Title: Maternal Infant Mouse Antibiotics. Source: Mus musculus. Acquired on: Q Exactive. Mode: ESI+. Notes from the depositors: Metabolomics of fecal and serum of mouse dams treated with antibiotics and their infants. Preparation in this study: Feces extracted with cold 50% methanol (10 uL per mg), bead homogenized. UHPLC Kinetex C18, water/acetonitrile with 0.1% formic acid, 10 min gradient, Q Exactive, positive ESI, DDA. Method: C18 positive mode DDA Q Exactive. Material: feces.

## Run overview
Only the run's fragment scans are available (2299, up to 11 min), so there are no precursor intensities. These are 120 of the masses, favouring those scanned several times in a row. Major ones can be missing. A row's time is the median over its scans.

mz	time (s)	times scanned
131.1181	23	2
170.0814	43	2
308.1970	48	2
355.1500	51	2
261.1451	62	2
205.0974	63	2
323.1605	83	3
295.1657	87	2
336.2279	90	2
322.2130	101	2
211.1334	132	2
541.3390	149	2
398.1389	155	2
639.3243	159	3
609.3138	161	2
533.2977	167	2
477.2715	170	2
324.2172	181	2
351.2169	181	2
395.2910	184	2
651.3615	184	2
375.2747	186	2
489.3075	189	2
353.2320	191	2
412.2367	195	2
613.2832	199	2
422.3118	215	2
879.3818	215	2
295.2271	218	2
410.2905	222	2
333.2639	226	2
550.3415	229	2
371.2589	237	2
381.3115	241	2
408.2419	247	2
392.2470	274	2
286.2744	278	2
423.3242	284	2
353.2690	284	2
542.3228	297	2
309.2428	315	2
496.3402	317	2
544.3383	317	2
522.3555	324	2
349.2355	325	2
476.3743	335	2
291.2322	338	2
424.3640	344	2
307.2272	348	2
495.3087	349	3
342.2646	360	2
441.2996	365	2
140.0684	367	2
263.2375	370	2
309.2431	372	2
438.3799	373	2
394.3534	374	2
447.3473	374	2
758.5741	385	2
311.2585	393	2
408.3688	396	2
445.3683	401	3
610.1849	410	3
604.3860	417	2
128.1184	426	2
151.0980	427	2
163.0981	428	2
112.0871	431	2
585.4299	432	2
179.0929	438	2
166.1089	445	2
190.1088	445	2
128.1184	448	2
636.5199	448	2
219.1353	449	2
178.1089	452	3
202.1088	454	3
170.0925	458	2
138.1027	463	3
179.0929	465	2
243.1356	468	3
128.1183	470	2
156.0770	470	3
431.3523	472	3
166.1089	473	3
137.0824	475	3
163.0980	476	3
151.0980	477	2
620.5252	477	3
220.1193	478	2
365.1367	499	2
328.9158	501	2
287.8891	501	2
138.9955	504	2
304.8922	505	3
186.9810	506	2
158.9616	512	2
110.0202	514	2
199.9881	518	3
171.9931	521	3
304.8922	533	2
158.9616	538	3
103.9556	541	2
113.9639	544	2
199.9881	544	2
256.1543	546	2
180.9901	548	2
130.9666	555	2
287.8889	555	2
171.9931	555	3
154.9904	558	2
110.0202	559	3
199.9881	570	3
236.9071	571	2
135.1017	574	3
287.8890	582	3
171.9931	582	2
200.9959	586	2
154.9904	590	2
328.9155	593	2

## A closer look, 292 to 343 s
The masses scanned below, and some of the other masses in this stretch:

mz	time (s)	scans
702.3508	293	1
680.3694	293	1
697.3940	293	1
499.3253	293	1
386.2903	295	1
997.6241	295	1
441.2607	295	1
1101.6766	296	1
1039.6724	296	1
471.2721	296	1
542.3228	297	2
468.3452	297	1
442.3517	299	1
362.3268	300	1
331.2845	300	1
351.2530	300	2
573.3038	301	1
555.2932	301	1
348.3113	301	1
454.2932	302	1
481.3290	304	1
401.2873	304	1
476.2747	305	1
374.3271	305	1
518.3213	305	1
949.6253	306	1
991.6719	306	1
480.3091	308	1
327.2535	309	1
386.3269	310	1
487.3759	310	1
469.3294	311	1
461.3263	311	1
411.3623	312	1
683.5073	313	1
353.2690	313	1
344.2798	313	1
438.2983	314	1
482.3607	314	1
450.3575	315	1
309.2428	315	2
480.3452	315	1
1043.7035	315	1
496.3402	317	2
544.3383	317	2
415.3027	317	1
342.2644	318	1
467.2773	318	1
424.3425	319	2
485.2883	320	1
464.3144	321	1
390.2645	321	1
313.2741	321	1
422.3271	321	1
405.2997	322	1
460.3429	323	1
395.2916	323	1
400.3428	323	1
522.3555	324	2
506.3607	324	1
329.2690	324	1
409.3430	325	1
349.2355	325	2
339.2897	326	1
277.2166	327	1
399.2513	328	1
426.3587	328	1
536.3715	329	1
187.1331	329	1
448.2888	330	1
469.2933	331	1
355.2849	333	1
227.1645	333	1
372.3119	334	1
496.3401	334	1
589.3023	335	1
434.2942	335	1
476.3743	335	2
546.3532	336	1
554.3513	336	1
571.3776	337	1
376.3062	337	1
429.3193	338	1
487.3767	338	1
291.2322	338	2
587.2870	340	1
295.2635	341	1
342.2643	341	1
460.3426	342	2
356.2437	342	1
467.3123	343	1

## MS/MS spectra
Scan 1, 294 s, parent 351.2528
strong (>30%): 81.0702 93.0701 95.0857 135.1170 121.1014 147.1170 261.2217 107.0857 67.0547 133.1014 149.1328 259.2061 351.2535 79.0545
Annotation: Tentatively the lipid MG 18:4 (C21H34O4, [M+H]+). (p = 0.68).
Fragment ions: 67.0547: C5H7+; 79.0545: C6H7+; 81.0702: C6H9+; 93.0701: C7H9+; 95.0857: C7H11+; 107.0857: C8H11+; 133.1014: C10H13+; 135.1170: C10H15+; 147.1170: C11H15+; 149.1328: C11H17+; 259.2061: C18H27O+ (loss of C3H8O3); 261.2217: C18H29O+ (loss of C3H6O3); 351.2535: C21H35O4+ (precursor)

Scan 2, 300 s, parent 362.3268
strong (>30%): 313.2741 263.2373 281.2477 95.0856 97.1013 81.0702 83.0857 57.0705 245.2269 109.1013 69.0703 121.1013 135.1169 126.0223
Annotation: Ion C20H44NO4+, likely [M+NH4]+ of C20H40O4; structure open. (p = 0.99).
Candidates for C20H40O4 [M+NH4]+, with the chance of each: 9,10-dimethoxyoctadecanoic acid, CCCCCCCCC(OC)C(CCCCCCCC(=O)O)OC: 0.08; 10,12-dimethoxyoctadecanoic acid, CCCCCCC(CC(CCCCCCCCC(=O)O)OC)OC: 0.05; other: 0.87
Fragment ions: 57.0705: C4H9+; 69.0703: C5H9+; 81.0702: C6H9+; 83.0857: C6H11+; 95.0856: C7H11+; 97.1013: C7H13+; 109.1013: C8H13+; 135.1169: C10H15+; 245.2269: C18H29+; 263.2373: C18H31O+; 281.2477: C18H33O2+; 313.2741: C19H37O3+

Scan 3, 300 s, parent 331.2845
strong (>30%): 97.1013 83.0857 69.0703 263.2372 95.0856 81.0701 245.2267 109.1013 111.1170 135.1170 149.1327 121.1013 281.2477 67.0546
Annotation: The ion is C19H39O4+. (p = 1.00). Class: Fatty Acyls.
Fragment ions: 67.0546: C5H7+; 69.0703: C5H9+; 81.0701: C6H9+; 83.0857: C6H11+; 95.0856: C7H11+; 97.1013: C7H13+; 109.1013: C8H13+; 111.1170: C8H15+; 135.1170: C10H15+; 149.1327: C11H17+; 245.2267: C18H29+; 263.2372: C18H31O+; 281.2477: C18H33O2+

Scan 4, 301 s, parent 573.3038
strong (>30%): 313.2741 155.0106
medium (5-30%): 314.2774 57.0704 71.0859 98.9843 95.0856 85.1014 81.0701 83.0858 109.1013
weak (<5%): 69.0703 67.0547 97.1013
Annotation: Likely the lipid LPI 16:0 (C25H49O12P, [M+H]+). (p = 0.78).
Fragment ions: 57.0704: C4H9+; 69.0703: C5H9+; 71.0859: C5H11+; 81.0701: C6H9+; 83.0858: C6H11+; 85.1014: C6H13+; 95.0856: C7H11+; 98.9843: H4O4P+; 109.1013: C8H13+; 155.0106: C3H8O5P+; 313.2741: C19H37O3+

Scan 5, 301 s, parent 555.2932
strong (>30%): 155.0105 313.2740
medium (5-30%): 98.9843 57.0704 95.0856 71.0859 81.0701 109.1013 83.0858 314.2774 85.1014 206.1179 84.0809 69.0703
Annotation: Comes out with scan 4, and the two masses fit one molecule, C25H49O12P, as [M+H]+ there and [M+H-H2O]+ here. Likely the lipid LPI 16:0 (C25H49O12P, [M+H-H2O]+). (p = 0.81).
Fragment ions: 57.0704: C4H9+; 69.0703: C5H9+; 71.0859: C5H11+; 81.0701: C6H9+; 83.0858: C6H11+; 85.1014: C6H13+; 95.0856: C7H11+; 98.9843: H4O4P+; 109.1013: C8H13+; 155.0105: C3H8O5P+; 313.2740: C19H37O3+

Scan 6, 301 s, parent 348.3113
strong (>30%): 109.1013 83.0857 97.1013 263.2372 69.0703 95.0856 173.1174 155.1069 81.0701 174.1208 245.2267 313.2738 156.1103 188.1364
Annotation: Ion C19H42NO4+, likely [M+NH4]+ of C19H38O4; structure open. (p = 0.95). Class: Fatty Acyls.
Candidates for C19H38O4 [M+NH4]+, with the chance of each: 9-hydroxy-10-methoxyoctadecanoic acid, CCCCCCCCC(OC)C(O)CCCCCCCC(=O)O: 0.23; methyl 9,18-dihydroxyoctadecanoate, COC(=O)CCCCCCCC(O)CCCCCCCCCO: 0.08; 10-hydroxy-9-methoxyoctadecanoic acid, CCCCCCCCC(O)C(CCCCCCCC(=O)O)OC: 0.07; methyl 10,18-dihydroxyoctadecanoate, COC(=O)CCCCCCCCC(O)CCCCCCCCO: 0.04; other: 0.58
Fragment ions: 69.0703: C5H9+; 81.0701: C6H9+; 83.0857: C6H11+; 95.0856: C7H11+; 97.1013: C7H13+; 109.1013: C8H13+; 155.1069: C9H15O2+; 173.1174: C9H17O3+; 245.2267: C18H29+; 263.2372: C18H31O+; 313.2738: C19H37O3+ (loss of H2O + NH3)

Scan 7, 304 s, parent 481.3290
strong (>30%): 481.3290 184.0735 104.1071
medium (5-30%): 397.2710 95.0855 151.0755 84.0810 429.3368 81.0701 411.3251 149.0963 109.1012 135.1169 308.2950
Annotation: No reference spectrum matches. Formula: undetermined. Low-mass fragments fit 149.0963 C10H13O+, 135.1169 C10H15+, 109.1012 C8H13+, 104.1071 C5H14NO+, 95.0855 C7H11+, 84.0810 C5H10N+, 81.0701 C6H9+. Often a marker: 104.1071 (choline), 84.0810 (lysine or pipecolate immonium); isomers are possible.

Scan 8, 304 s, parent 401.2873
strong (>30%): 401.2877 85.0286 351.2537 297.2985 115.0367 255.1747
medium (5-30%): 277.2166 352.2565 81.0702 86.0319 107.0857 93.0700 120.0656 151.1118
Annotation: Best ion formula, uncertain: C20H42NaO6+. (p = 0.59).
Fragment ions: 81.0702: C6H9+; 85.0286: C4H5O2+; 93.0700: C7H9+; 107.0857: C8H11+; 115.0367: C3H8NaO3+; 151.1118: C10H15O+; 277.2166: C18H29O2+; 401.2877: C20H42NaO6+ (precursor)

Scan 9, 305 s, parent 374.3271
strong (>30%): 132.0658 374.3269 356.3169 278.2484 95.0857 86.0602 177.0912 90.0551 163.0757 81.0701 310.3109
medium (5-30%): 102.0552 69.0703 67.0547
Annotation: Ion C21H44NO4+, likely [M+H]+ of C21H43NO4; structure open. (p = 0.94). Class: Carboxylic acids and derivatives.
Candidates for C21H43NO4 [M+H]+, with the chance of each: CCCCCCCCCCCCCCCC(O)C(CO)NC(C)C(=O)O (in silico): 0.20; other: 0.80
Fragment ions: 67.0547: C5H7+; 69.0703: C5H9+; 81.0701: C6H9+; 86.0602: C4H8NO+; 90.0551: C3H8NO2+; 95.0857: C7H11+; 102.0552: C4H8NO2+; 132.0658: C5H10NO3+; 278.2484: C18H32NO+; 310.3109: C20H40NO+ (loss of CH2O2 + H2O); 356.3169: C21H42NO3+ (loss of H2O); 374.3269: C21H44NO4+ (precursor)

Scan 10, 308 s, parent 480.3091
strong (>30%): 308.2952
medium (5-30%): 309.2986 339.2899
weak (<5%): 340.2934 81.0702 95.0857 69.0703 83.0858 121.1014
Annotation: [M+H]+ of LPE 18:1, C23H46NO7P. (p = 0.91).
Fragment ions: 308.2952: C20H38NO+; 339.2899: C21H39O3+

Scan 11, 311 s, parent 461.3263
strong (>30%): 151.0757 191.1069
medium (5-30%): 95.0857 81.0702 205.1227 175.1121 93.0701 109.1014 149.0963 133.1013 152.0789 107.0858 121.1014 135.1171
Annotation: The ion is C28H45O5+. (p = 0.98). Class: Prenol lipids.
Fragment ions: 81.0702: C6H9+; 93.0701: C7H9+; 95.0857: C7H11+; 107.0858: C8H11+; 109.1014: C8H13+; 133.1013: C10H13+; 135.1171: C10H15+; 149.0963: C10H13O+; 151.0757: C9H11O2+; 175.1121: C12H15O+; 191.1069: C12H15O2+; 205.1227: C13H17O2+

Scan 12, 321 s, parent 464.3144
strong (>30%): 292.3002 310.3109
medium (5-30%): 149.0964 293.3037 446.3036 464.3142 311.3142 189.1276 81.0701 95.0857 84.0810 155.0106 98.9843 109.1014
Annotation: Ion C23H47NO6P+, likely [M+H]+ of C23H46NO6P; structure open. (p = 0.95). Class: Glycerophospholipids.
Candidates for C23H46NO6P [M+H]+, with the chance of each: CCCCCC=CCC=CCCCCCCCCNCCOP(=O)(O)OCC(O)CO (in silico): 0.13; other: 0.87
Fragment ions: 81.0701: C6H9+; 84.0810: C5H10N+; 95.0857: C7H11+; 98.9843: H4O4P+; 109.1014: C8H13+; 149.0964: C10H13O+; 155.0106: C3H8O5P+; 189.1276: C13H17O+; 292.3002: C20H38N+; 310.3109: C20H40NO+; 446.3036: C23H45NO5P+ (loss of H2O); 464.3142: C23H47NO6P+ (precursor)

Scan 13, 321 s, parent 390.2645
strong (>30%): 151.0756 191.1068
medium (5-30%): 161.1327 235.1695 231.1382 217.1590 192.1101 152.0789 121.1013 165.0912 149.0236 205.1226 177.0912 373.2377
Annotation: The ion is C23H36NO4+. (p = 1.00). Class: Prenol lipids.
Fragment ions: 149.0236: C8H5O3+; 151.0756: C9H11O2+; 161.1327: C12H17+; 165.0912: C10H13O2+; 177.0912: C11H13O2+; 191.1068: C12H15O2+; 205.1226: C13H17O2+; 217.1590: C15H21O+; 231.1382: C15H19O2+; 235.1695: C15H23O2+; 373.2377: C23H33O4+ (loss of NH3)

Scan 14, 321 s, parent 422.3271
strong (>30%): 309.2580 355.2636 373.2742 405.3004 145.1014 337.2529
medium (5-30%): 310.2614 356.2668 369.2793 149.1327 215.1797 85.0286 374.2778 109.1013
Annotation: The ion is C25H44NO4+. (p = 1.00). Class: Steroids and steroid derivatives.
Fragment ions: 85.0286: C4H5O2+; 109.1013: C8H13+; 145.1014: C11H13+; 149.1327: C11H17+; 215.1797: C16H23+; 309.2580: C23H33+; 337.2529: C24H33O+; 355.2636: C24H35O2+; 369.2793: C25H37O2+ (loss of 2 H2O + NH3); 373.2742: C24H37O3+; 405.3004: C25H41O4+ (loss of NH3)

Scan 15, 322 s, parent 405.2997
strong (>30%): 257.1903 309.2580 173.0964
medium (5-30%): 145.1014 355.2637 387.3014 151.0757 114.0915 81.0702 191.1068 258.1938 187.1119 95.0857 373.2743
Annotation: [M+H]+ of C25H40O4; a weak lead is methyl (3alpha)-3-hydroxy-12-oxocholan-24-oate, COC(=O)CCC(C)C1CCC2C3CCC4CC(O)CCC4(C)C3CC(=O)C12C or something close to it. (p = 0.56).
Fragment ions: 81.0702: C6H9+; 95.0857: C7H11+; 145.1014: C11H13+; 151.0757: C9H11O2+; 173.0964: C12H13O+; 187.1119: C13H15O+; 191.1068: C12H15O2+; 257.1903: C18H25O+; 309.2580: C23H33+; 355.2637: C24H35O2+; 373.2743: C24H37O3+ (loss of CH4O)

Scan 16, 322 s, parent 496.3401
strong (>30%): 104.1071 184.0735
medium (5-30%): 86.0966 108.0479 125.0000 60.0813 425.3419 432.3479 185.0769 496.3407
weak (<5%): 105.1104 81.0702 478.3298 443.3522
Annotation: [M+H]+ of LPC 16:0, C24H50NO7P (rule-based lipid annotation). The spectrum gives chain length, not branching or attachment site.
Fragment ions: 60.0813: C3H10N+; 86.0966: C5H12N+; 104.1071: C5H14NO+; 125.0000: C2H6O4P+; 184.0735: C5H15NO4P+; 496.3407: C24H51NO7P+ (precursor)

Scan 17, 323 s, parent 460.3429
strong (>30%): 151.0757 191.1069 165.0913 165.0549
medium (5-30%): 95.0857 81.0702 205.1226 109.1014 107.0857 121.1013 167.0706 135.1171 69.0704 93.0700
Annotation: The ion is C28H46NO4+. (p = 1.00). Class: Prenol lipids.
Fragment ions: 69.0704: C5H9+; 81.0702: C6H9+; 93.0700: C7H9+; 95.0857: C7H11+; 107.0857: C8H11+; 109.1014: C8H13+; 135.1171: C10H15+; 151.0757: C9H11O2+; 165.0549: C9H9O3+; 165.0913: C10H13O2+; 167.0706: C9H11O3+; 191.1069: C12H15O2+; 205.1226: C13H17O2+

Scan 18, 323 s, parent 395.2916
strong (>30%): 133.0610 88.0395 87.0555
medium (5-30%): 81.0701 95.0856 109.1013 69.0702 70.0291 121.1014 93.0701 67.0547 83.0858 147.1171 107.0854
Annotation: Tentatively the lipid FA 18:2 amide of asparagine (C22H38N2O4, [M+H]+). (p = 0.68).
Fragment ions: 67.0547: C5H7+; 69.0702: C5H9+; 70.0291: C3H4NO+; 81.0701: C6H9+; 83.0858: C6H11+; 87.0555: C3H7N2O+; 88.0395: C3H6NO2+; 93.0701: C7H9+; 95.0856: C7H11+; 107.0854: C8H11+; 109.1013: C8H13+; 133.0610: C4H9N2O3+; 147.1171: C11H15+

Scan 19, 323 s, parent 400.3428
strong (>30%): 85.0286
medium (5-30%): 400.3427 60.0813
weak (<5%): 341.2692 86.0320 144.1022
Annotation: The ion is C23H46NO4+. (p = 1.00). Class: Fatty Acyls.
Fragment ions: 60.0813: C3H10N+; 85.0286: C4H5O2+; 341.2692: C20H37O4+ (loss of C3H9N); 400.3427: C23H46NO4+ (precursor)

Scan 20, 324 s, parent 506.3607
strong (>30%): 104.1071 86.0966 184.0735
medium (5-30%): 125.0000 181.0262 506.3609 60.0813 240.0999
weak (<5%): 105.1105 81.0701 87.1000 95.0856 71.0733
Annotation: [M+H]+ of LPC O-18:2, C26H52NO6P. (p = 0.93).
Fragment ions: 60.0813: C3H10N+; 86.0966: C5H12N+; 104.1071: C5H14NO+; 125.0000: C2H6O4P+; 181.0262: C5H10O5P+; 184.0735: C5H15NO4P+; 240.0999: C8H19NO5P+; 506.3609: C26H53NO6P+ (precursor)

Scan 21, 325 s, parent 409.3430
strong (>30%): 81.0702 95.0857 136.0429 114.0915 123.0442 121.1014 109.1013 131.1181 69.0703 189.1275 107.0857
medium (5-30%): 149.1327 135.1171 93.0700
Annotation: Best ion formula, uncertain: C24H45N2O3+. (p = 0.71).
Fragment ions: 69.0703: C5H9+; 81.0702: C6H9+; 93.0700: C7H9+; 95.0857: C7H11+; 107.0857: C8H11+; 109.1013: C8H13+; 114.0915: C6H12NO+; 123.0442: C7H7O2+; 131.1181: C6H15N2O+; 135.1171: C10H15+; 149.1327: C11H17+; 189.1275: C13H17O+

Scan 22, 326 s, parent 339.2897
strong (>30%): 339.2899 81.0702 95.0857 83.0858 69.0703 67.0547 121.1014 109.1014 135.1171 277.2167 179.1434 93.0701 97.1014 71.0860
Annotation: The ion is C21H39O3+. (p = 1.00). Class: Glycerolipids.
Fragment ions: 67.0547: C5H7+; 69.0703: C5H9+; 71.0860: C5H11+; 81.0702: C6H9+; 83.0858: C6H11+; 93.0701: C7H9+; 95.0857: C7H11+; 97.1014: C7H13+; 109.1014: C8H13+; 135.1171: C10H15+; 179.1434: C12H19O+; 277.2167: C18H29O2+; 339.2899: C21H39O3+ (precursor)

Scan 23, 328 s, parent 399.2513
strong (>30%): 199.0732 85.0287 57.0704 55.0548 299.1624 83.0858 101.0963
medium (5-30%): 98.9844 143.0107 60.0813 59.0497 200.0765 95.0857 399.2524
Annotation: [M+H]+ of C18H39O7P: Tri(butoxyethyl)phosphate, CCCCOCCOP(=O)(OCCOCCCC)OCCOCCCC. (p = 0.93).
Candidates for C18H39O7P [M+H]+, with the chance of each: Tri(butoxyethyl)phosphate, CCCCOCCOP(=O)(OCCOCCCC)OCCOCCCC: 0.93; other: 0.07
Fragment ions: 55.0548: C4H7+; 57.0704: C4H9+; 59.0497: C3H7O+; 83.0858: C6H11+; 85.0287: C4H5O2+; 95.0857: C7H11+; 98.9844: H4O4P+; 101.0963: C6H13O+; 143.0107: C2H8O5P+; 199.0732: C6H16O5P+; 299.1624: C12H28O6P+; 399.2524: C18H40O7P+ (precursor)

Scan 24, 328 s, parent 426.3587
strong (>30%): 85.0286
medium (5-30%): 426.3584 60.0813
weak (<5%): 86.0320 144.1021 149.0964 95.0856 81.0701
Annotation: The ion is C25H48NO4+. (p = 1.00). Class: Fatty Acyls.
Fragment ions: 60.0813: C3H10N+; 85.0286: C4H5O2+; 426.3584: C25H48NO4+ (precursor)

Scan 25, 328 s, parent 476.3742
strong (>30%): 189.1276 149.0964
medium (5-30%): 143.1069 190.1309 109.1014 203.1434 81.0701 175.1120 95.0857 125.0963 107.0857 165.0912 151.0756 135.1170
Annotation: Ion C29H50NO4+, likely [M+NH4]+ of C29H46O4; structure open. (p = 0.95). Class: Prenol lipids.
Fragment ions: 81.0701: C6H9+; 95.0857: C7H11+; 107.0857: C8H11+; 109.1014: C8H13+; 125.0963: C8H13O+; 135.1170: C10H15+; 143.1069: C8H15O2+; 149.0964: C10H13O+; 151.0756: C9H11O2+; 165.0912: C10H13O2+; 175.1120: C12H15O+; 189.1276: C13H17O+; 203.1434: C14H19O+

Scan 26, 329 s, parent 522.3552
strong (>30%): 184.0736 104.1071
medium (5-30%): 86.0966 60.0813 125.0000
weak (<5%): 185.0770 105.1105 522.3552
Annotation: Lipid: LPC 18:1 (C26H52NO7P, [M+H]+). The chain is known only by its carbons and double bonds.
Fragment ions: 60.0813: C3H10N+; 86.0966: C5H12N+; 104.1071: C5H14NO+; 125.0000: C2H6O4P+; 184.0736: C5H15NO4P+; 522.3552: C26H53NO7P+ (precursor)

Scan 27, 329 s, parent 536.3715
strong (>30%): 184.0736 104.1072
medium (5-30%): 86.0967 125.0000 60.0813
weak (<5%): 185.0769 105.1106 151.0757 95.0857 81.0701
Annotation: LPC 19:1, C27H54NO7P, [M+H]+; lysophosphatidylcholine by its class-specific fragments. The chain is known only by its carbons and double bonds.
Fragment ions: 60.0813: C3H10N+; 86.0967: C5H12N+; 104.1072: C5H14NO+; 125.0000: C2H6O4P+; 184.0736: C5H15NO4P+

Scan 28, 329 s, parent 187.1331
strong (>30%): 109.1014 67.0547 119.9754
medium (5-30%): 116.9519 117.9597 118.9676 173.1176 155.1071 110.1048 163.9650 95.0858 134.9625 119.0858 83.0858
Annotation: Ion C10H19O3+, likely [M+H]+ of C10H18O3; structure open. (p = 0.95).
Candidates for C10H18O3 [M+H]+, with the chance of each: Methyl 9-oxononanoate, COC(=O)CCCCCCCC=O: 0.22; other: 0.78
Fragment ions: 67.0547: C5H7+; 83.0858: C6H11+; 95.0858: C7H11+ (loss of C3H8O3); 109.1014: C8H13+ (loss of C2H6O3); 119.0858: C9H11+; 155.1071: C9H15O2+ (loss of CH4O); 173.1176: C9H17O3+ (loss of CH2)

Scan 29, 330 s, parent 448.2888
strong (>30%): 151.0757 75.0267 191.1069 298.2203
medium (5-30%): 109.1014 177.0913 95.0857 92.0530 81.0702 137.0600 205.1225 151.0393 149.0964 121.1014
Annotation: Ion C26H42NO3S+, likely [M+H]+ of C26H41NO3S; structure open. (p = 0.91).
Candidates for C26H41NO3S [M+H]+, with the chance of each: CSCCNC(=O)C(C)CCCC(C)=CCCC1(C)CCc2cc(O)c(C)c(C)c2O1 (in silico): 0.16; other: 0.84
Fragment ions: 75.0267: C3H7S+; 81.0702: C6H9+; 92.0530: C3H10NS+; 95.0857: C7H11+; 109.1014: C8H13+; 137.0600: C8H9O2+; 149.0964: C10H13O+; 151.0393: C8H7O3+; 151.0757: C9H11O2+; 177.0913: C11H13O2+; 191.1069: C12H15O2+; 205.1225: C13H17O2+; 298.2203: C17H32NOS+

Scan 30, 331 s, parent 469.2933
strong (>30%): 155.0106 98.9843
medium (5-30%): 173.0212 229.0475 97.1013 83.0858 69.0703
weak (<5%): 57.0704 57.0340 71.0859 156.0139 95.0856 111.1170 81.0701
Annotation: [M+H]+ of LPG O-16:1, C22H45O8P. (p = 0.93).
Fragment ions: 57.0340: C3H5O+; 57.0704: C4H9+; 69.0703: C5H9+; 83.0858: C6H11+; 97.1013: C7H13+; 98.9843: H4O4P+; 155.0106: C3H8O5P+; 173.0212: C3H10O6P+; 229.0475: C6H14O7P+

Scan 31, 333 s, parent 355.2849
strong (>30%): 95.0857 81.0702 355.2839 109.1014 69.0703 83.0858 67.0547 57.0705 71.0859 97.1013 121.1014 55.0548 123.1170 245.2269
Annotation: The ion is C21H39O4+. (p = 1.00).
Fragment ions: 55.0548: C4H7+; 57.0705: C4H9+; 67.0547: C5H7+; 69.0703: C5H9+; 71.0859: C5H11+; 81.0702: C6H9+; 83.0858: C6H11+; 95.0857: C7H11+; 97.1013: C7H13+; 109.1014: C8H13+; 123.1170: C9H15+; 245.2269: C18H29+; 355.2839: C21H39O4+ (precursor)

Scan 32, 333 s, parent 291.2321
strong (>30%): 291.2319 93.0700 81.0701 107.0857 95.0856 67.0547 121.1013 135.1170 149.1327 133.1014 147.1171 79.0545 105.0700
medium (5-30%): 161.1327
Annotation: The ion is C19H31O2+. (p = 1.00). Class: Fatty Acyls.
Fragment ions: 67.0547: C5H7+; 79.0545: C6H7+; 81.0701: C6H9+; 93.0700: C7H9+; 95.0856: C7H11+; 105.0700: C8H9+; 107.0857: C8H11+; 133.1014: C10H13+; 135.1170: C10H15+; 147.1171: C11H15+; 149.1327: C11H17+; 161.1327: C12H17+; 291.2319: C19H31O2+ (precursor)

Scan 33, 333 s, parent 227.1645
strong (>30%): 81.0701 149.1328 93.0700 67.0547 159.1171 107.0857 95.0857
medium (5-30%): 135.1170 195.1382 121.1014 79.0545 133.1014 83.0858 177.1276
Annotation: Ion C13H23O3+, likely [M+H]+ of C13H22O3; structure open. (p = 0.78).
Fragment ions: 67.0547: C5H7+; 79.0545: C6H7+; 81.0701: C6H9+; 83.0858: C6H11+; 93.0700: C7H9+; 95.0857: C7H11+; 107.0857: C8H11+; 133.1014: C10H13+; 135.1170: C10H15+ (loss of C3H8O3); 149.1328: C11H17+ (loss of C2H6O3); 159.1171: C12H15+; 177.1276: C12H17O+; 195.1382: C12H19O2+ (loss of CH4O)

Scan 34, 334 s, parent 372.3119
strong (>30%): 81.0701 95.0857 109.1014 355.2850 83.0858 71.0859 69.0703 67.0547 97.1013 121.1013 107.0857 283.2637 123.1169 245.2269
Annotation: [M+NH4]+ of C21H38O4. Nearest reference: MG 18:2; the fit is partial.
Fragment ions: 71.0859: C5H11+; 81.0701: C6H9+; 83.0858: C6H11+; 95.0857: C7H11+; 97.1013: C7H13+; 107.0857: C8H11+; 109.1014: C8H13+; 123.1169: C9H15+; 245.2269: C18H29+

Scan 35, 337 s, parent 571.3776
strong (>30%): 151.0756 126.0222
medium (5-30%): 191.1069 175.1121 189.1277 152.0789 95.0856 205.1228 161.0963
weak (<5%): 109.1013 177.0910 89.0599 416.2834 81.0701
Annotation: Ion C30H55N2O6S+, likely [M+NH4]+ of C30H51NO6S; structure open. (p = 0.96). Class: Prenol lipids.
Candidates for C30H51NO6S [M+NH4]+, with the chance of each: Cc1c(O)cc2c(c1C)OC(C)(CCCC(C)CCCC(C)CCCC(C)C(=O)NCCS(=O)(=O)O)CC2 (in silico): 0.20; other: 0.80
Fragment ions: 81.0701: C6H9+; 95.0856: C7H11+; 109.1013: C8H13+; 126.0222: C2H8NO3S+; 151.0756: C9H11O2+; 161.0963: C11H13O+; 175.1121: C12H15O+; 177.0910: C11H13O2+; 189.1277: C13H17O+; 191.1069: C12H15O2+; 205.1228: C13H17O2+; 416.2834: C22H42NO4S+

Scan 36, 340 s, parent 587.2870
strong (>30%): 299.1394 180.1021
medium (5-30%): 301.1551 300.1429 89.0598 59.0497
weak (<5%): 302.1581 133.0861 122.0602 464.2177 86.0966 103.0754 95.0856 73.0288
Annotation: Ion C33H39N4O6+, likely [M+H]+ of C33H38N4O6; structure open. (p = 0.96). Class: Tetrapyrroles and derivatives.
Candidates for C33H38N4O6 [M+H]+, with the chance of each: C=CC1=C(C)C(=Cc2[nH]c(Cc3[nH]c(CC4NC(=O)C(C)=C4C=C)c(C)c3CCC(=O)O)c(CCC(=O)O)c2C)NC1=O: 0.44; other: 0.56
Fragment ions: 59.0497: C3H7O+; 180.1021: C10H14NO2+; 299.1394: C17H19N2O3+; 301.1551: C17H21N2O3+

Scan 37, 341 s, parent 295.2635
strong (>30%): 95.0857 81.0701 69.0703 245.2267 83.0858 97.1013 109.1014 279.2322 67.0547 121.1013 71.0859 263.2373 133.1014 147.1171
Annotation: Tentatively the lipid FA 18:1;O methyl ester (C19H36O3, [M+H-H2O]+). (p = 0.66).
Fragment ions: 67.0547: C5H7+; 69.0703: C5H9+; 71.0859: C5H11+; 81.0701: C6H9+; 83.0858: C6H11+; 95.0857: C7H11+; 97.1013: C7H13+; 109.1014: C8H13+; 133.1014: C10H13+; 147.1171: C11H15+; 245.2267: C18H29+; 263.2373: C18H31O+ (loss of CH4O); 279.2322: C18H31O2+ (loss of CH4)

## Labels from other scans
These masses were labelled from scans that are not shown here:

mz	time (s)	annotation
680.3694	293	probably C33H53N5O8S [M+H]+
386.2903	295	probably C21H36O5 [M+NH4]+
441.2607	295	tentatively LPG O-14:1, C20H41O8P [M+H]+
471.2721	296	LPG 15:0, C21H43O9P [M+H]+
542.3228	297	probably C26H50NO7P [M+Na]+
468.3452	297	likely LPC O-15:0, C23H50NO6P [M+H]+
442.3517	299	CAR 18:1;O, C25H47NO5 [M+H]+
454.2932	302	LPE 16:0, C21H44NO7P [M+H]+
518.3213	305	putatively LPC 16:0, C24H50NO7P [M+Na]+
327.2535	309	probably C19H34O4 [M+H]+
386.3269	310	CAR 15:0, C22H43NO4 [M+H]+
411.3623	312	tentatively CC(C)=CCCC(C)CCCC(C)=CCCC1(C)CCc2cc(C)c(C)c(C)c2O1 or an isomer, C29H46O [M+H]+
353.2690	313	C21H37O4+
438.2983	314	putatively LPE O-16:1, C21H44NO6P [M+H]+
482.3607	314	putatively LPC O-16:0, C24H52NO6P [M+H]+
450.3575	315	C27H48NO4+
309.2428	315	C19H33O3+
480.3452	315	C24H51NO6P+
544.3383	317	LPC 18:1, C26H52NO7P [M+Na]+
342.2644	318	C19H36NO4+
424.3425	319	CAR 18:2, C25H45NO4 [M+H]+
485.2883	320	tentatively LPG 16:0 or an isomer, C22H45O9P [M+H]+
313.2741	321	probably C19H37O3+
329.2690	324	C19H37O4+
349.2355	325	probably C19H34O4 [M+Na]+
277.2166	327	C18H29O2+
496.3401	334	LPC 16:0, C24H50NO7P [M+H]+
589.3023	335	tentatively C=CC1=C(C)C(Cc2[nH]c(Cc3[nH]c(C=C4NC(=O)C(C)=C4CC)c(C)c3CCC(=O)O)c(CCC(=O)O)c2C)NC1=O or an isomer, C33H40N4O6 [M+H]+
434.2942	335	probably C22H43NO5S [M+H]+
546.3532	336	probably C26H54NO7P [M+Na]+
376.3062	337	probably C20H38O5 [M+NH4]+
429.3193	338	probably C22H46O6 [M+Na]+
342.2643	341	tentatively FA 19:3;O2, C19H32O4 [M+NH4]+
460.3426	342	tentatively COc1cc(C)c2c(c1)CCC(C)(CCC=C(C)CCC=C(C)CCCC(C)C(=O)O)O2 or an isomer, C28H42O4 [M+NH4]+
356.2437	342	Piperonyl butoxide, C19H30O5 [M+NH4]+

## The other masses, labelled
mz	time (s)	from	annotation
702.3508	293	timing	probably [M+Na]+ of the molecule that gives 680.3694 (C33H53N5O8S)
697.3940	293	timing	probably [M+NH4]+ of the molecule that gives 680.3694 (C33H53N5O8S)
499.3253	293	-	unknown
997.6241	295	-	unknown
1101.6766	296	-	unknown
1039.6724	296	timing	probably [2M+H]+ of the molecule that gives 542.3228 (C26H50NO7P)
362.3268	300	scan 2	probably C20H40O4 [M+NH4]+
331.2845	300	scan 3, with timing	probably [M+H]+ of the molecule that gives 348.3113 (C19H38O4)
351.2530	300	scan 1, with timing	tentatively MG 18:4, C21H34O4 [M+H]+, though it may just be [M+H-H2O]+ of the molecule that gives 386.2903 (C21H36O5)
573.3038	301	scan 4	likely LPI 16:0, C25H49O12P [M+H]+
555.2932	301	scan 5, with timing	probably [M+H-H2O]+ of the molecule that gives 573.3038 (likely LPI 16:0)
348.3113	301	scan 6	probably C19H38O4 [M+NH4]+
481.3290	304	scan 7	unknown
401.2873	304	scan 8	tentatively C20H42NaO6+
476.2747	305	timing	probably [M+Na]+ of the molecule that gives 454.2932 (LPE 16:0)
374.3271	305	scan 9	probably C21H43NO4 [M+H]+
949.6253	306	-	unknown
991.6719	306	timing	probably [2M+H]+ of the molecule that gives 518.3213 (putatively LPC 16:0)
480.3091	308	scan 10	LPE 18:1, C23H46NO7P [M+H]+
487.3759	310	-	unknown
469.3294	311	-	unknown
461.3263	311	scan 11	C28H45O5+
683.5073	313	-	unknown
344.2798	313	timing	probably [M+NH4]+ of the molecule that gives 327.2535 (C19H34O4)
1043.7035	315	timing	probably [2M+H]+ of the molecule that gives 544.3383 (LPC 18:1)
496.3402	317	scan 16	LPC 16:0, C24H50NO7P [M+H]+
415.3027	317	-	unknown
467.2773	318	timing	probably [M+H-H2O]+ of the molecule that gives 485.2883 (tentatively LPG 16:0 or an isomer)
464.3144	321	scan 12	probably C23H46NO6P [M+H]+
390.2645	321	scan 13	C23H36NO4+
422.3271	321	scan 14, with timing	probably [M+NH4]+ of the molecule that gives 405.2997 (C25H40O4)
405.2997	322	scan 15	tentatively methyl (3alpha)-3-hydroxy-12-oxocholan-24-oate or an isomer, C25H40O4 [M+H]+
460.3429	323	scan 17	C28H46NO4+
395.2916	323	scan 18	tentatively FA 18:2 amide of asparagine, C22H38N2O4 [M+H]+
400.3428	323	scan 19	C23H46NO4+
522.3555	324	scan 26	LPC 18:1, C26H52NO7P [M+H]+
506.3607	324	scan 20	LPC O-18:2, C26H52NO6P [M+H]+
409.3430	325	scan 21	tentatively C24H45N2O3+
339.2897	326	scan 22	C21H39O3+
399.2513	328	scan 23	Tri(butoxyethyl)phosphate, C18H39O7P [M+H]+, usually a lab contaminant
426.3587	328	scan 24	C25H48NO4+
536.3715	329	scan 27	LPC 19:1, C27H54NO7P [M+H]+
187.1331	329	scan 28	probably C10H18O3 [M+H]+
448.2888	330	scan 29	probably C26H41NO3S [M+H]+
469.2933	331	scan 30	LPG O-16:1, C22H45O8P [M+H]+
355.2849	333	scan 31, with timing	probably [M+H]+ of the molecule that gives 372.3119 (tentatively MG 18:2 or an isomer)
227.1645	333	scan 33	probably C13H22O3 [M+H]+
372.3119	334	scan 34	tentatively MG 18:2 or an isomer, C21H38O4 [M+NH4]+
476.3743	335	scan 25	probably C29H46O4 [M+NH4]+
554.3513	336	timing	probably [M+H]+ of the molecule that gives 571.3776 (C30H51NO6S)
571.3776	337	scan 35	probably C30H51NO6S [M+NH4]+
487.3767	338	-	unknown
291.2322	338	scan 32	C19H31O2+
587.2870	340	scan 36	probably C33H38N4O6 [M+H]+
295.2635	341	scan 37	tentatively FA 18:1;O methyl ester, C19H36O3 [M+H-H2O]+
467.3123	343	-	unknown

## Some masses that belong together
- At 293 s, 3 masses probably come from one molecule, C33H53N5O8S: 680.3694 [M+H]+, 702.3508 [M+Na]+ and 697.3940 [M+NH4]+.
- At 297 s, 2 masses probably come from one molecule, C26H50NO7P: 542.3228 [M+Na]+ and 1039.6724 [2M+H]+.
- At 301 s, 2 masses probably come from one molecule, likely LPI 16:0 (C25H49O12P): 573.3038 [M+H]+ and 555.2932 [M+H-H2O]+.
- At 301 s, 2 masses probably come from one molecule, C19H38O4: 348.3113 [M+NH4]+ and 331.2845 [M+H]+.
- At 302 s, 2 masses probably come from one molecule, LPE 16:0 (C21H44NO7P): 454.2932 [M+H]+ and 476.2747 [M+Na]+.
- At 305 s, 2 masses probably come from one molecule, putatively LPC 16:0 (C24H50NO7P): 518.3213 [M+Na]+ and 991.6719 [2M+H]+.
- At 309 s, 2 masses probably come from one molecule, C19H34O4: 327.2535 [M+H]+ and 344.2798 [M+NH4]+.
- At 317 s, 2 masses probably come from one molecule, LPC 18:1 (C26H52NO7P): 544.3383 [M+Na]+ and 1043.7035 [2M+H]+.
- At 320 s, 2 masses probably come from one molecule, tentatively LPG 16:0 or an isomer (C22H45O9P): 485.2883 [M+H]+ and 467.2773 [M+H-H2O]+.
- At 322 s, 2 masses probably come from one molecule, tentatively methyl (3alpha)-3-hydroxy-12-oxocholan-24-oate or an isomer (C25H40O4): 405.2997 [M+H]+ and 422.3271 [M+NH4]+.
- At 334 s, 2 masses probably come from one molecule, tentatively MG 18:2 or an isomer (C21H38O4): 372.3119 [M+NH4]+ and 355.2849 [M+H]+.
- At 337 s, 2 masses probably come from one molecule, C30H51NO6S: 571.3776 [M+NH4]+ and 554.3513 [M+H]+.